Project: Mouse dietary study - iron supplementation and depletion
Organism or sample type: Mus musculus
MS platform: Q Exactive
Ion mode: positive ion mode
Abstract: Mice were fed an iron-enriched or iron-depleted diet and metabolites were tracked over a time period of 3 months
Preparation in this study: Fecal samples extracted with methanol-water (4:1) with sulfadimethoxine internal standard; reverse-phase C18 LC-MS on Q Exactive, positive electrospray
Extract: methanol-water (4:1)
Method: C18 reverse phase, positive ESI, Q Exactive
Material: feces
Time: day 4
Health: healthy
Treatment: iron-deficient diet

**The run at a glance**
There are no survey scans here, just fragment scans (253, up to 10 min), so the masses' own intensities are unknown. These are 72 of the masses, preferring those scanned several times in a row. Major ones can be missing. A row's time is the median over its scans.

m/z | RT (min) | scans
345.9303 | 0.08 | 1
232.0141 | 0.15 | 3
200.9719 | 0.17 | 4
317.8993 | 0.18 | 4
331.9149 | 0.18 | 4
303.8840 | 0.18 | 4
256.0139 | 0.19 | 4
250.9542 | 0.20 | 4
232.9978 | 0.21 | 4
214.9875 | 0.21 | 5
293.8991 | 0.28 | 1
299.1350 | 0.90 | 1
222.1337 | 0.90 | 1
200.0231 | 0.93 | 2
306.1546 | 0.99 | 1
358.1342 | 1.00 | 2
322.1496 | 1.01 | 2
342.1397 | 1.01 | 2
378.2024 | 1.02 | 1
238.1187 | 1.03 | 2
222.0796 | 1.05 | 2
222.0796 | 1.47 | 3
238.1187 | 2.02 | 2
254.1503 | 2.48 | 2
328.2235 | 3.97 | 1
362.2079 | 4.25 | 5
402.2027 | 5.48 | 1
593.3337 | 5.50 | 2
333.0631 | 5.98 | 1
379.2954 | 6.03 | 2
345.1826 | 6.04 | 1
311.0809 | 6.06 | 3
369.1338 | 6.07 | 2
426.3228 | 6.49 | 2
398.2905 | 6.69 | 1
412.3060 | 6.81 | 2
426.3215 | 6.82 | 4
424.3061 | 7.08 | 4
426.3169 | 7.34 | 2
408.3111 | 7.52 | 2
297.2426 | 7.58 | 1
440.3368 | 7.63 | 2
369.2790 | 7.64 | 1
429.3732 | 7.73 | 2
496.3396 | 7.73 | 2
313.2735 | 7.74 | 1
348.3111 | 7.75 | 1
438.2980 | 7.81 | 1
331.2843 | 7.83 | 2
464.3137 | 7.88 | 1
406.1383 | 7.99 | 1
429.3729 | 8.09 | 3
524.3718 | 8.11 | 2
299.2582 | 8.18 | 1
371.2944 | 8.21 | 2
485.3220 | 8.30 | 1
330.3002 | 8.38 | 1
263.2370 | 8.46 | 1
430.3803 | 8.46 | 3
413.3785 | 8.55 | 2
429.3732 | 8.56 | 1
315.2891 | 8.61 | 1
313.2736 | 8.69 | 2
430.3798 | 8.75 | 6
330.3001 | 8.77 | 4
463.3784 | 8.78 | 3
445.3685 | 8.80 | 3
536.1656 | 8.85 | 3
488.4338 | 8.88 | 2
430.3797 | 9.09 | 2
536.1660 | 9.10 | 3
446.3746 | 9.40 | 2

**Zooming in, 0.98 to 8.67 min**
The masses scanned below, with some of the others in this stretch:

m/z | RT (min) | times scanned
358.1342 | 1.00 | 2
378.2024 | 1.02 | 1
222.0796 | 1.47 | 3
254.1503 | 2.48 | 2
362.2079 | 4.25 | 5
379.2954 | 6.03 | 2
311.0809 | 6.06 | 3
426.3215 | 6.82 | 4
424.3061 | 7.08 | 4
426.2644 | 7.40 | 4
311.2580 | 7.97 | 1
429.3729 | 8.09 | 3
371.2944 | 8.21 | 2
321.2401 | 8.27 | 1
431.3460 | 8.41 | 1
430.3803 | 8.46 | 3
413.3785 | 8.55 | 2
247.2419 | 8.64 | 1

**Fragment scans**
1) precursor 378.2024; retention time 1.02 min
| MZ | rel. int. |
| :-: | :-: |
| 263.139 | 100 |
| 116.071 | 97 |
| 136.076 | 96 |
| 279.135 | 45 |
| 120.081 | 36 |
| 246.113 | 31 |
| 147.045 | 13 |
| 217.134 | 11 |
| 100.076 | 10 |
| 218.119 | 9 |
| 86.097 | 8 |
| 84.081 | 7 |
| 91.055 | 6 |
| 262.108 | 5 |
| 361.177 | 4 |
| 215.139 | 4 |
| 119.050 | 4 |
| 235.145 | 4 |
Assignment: Tentatively Val-Tyr-Pro, CC(C)C(N)C(=O)NC(Cc1ccc(O)cc1)C(=O)N1CCCC1C(=O)O or a related isomer (C19H27N3O5, [M+H]+). Estimated probability 0.52. Class: Carboxylic acids and derivatives.
Structure candidates for C19H27N3O5 [M+H]+, most likely first:
Val-Tyr-Pro, CC(C)C(N)C(=O)NC(Cc1ccc(O)cc1)C(=O)N1CCCC1C(=O)O, p=0.13
NCCCCC(=O)NC(Cc1ccc(O)cc1)C(=O)N1CCCC1C(=O)O (in silico), p=0.11
Tyr-Val-Pro, CC(C)C(NC(=O)C(N)Cc1ccc(O)cc1)C(=O)N1CCCC1C(=O)O, p=0.07
other, p=0.69
Annotated peaks:
84.081 = C5H10N+
86.097 = C5H12N+
91.055 = C7H7+
100.076 = C5H10NO+
116.071 = C5H10NO2+
119.050 = C8H7O+
120.081 = C8H10N+
136.076 = C8H10NO+
147.045 = C9H7O2+
215.139 = C10H19N2O3+
217.134 = C13H17N2O+
218.119 = C13H16NO2+
235.145 = C13H19N2O2+
246.113 = C14H16NO3+
262.108 = C14H16NO4+
263.139 = C14H19N2O3+
279.135 = C14H19N2O4+ (loss of C5H9NO)
361.177 = C19H25N2O5+ (loss of NH3)

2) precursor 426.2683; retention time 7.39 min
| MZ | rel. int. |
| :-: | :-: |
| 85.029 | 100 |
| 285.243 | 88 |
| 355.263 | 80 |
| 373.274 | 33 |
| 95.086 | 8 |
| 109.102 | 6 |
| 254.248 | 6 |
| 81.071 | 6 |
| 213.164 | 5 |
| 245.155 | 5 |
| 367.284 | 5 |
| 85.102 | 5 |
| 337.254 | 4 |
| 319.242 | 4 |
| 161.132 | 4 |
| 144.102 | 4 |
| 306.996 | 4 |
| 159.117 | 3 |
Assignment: Fragments with one fitting formula: 109.102 C8H13+, 95.086 C7H11+, 85.029 C4H5O2+, 81.071 C6H9+.

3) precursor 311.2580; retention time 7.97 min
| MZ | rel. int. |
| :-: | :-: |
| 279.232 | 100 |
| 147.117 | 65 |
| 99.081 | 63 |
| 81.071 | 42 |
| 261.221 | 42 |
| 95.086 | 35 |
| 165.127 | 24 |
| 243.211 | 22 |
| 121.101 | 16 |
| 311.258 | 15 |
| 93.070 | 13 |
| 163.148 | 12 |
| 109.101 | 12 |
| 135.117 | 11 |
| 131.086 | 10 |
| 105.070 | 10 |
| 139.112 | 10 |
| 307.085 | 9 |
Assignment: A weak lead: FA 18:2;O methyl ester, C19H34O3, [M+H]+. Estimated probability 0.53.
Annotated peaks:
81.071 = C6H9+
93.070 = C7H9+
95.086 = C7H11+
99.081 = C6H11O+
105.070 = C8H9+
109.101 = C8H13+
121.101 = C9H13+
131.086 = C10H11+
135.117 = C10H15+
139.112 = C9H15O+
147.117 = C11H15+
163.148 = C12H19+
165.127 = C11H17O+
243.211 = C18H27+
261.221 = C18H29O+
279.232 = C18H31O2+ (loss of CH4O)
311.258 = C19H35O3+ precursor

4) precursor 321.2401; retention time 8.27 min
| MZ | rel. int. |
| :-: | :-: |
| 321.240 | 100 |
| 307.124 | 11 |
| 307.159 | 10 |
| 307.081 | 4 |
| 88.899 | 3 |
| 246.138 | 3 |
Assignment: Ion formula C18H34NaO3+; adduct and structure open. Another ion of the same compound would help confirm this.

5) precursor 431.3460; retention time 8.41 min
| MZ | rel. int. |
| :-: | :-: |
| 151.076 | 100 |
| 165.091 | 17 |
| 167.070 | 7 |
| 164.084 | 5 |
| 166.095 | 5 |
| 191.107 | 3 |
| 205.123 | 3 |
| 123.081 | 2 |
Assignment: Ranked ion formulas (unconfirmed): C23H47N2O5+ 0.32.

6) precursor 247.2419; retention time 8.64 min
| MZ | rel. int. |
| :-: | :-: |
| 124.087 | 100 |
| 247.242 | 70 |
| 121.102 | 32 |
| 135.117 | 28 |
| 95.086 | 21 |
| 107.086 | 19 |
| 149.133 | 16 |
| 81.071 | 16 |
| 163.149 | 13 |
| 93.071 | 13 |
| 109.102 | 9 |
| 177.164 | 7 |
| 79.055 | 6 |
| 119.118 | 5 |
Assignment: Ion formula C18H31+; adduct and structure open. Estimated probability 1.00.
Structure candidates, most likely first:
octadeca-7,9,12-trien-6-ol, CCCCCC=CCC=CC=CC(O)CCCCC as [M+H-H2O]+, p=0.16
octadeca-9,12,15-trien-8-ol, CCC=CCC=CCC=CC(O)CCCCCCC as [M+H-H2O]+, p=0.08
octadeca-3,6,9,12-tetraene, CCC=CCC=CCC=CCC=CCCCCC as [M+H]+, p=0.06
other, p=0.70
Annotated peaks:
79.055 = C6H7+
81.071 = C6H9+
93.071 = C7H9+
95.086 = C7H11+
107.086 = C8H11+
109.102 = C8H13+
121.102 = C9H13+
135.117 = C10H15+
149.133 = C11H17+ (loss of C7H14)
163.149 = C12H19+ (loss of C6H12)
177.164 = C13H21+ (loss of C5H10)
247.242 = C18H31+ precursor

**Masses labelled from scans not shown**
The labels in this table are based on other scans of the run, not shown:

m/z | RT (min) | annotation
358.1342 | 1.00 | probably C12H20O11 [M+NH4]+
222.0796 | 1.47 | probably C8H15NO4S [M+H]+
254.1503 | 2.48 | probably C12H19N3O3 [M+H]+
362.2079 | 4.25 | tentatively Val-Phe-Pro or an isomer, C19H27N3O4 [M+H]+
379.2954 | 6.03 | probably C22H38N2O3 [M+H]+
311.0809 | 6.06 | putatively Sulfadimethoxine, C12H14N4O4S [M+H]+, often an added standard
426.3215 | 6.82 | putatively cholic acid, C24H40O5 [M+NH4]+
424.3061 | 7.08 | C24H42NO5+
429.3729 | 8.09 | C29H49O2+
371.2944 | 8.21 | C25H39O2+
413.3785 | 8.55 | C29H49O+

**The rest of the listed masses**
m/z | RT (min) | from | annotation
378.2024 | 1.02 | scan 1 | tentatively Val-Tyr-Pro or an isomer, C19H27N3O5 [M+H]+
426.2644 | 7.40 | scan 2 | no label
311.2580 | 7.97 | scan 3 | tentatively FA 18:2;O methyl ester, C19H34O3 [M+H]+
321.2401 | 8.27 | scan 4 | probably C18H34NaO3+
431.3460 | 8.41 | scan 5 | no label
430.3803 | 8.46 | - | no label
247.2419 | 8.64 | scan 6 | C18H31+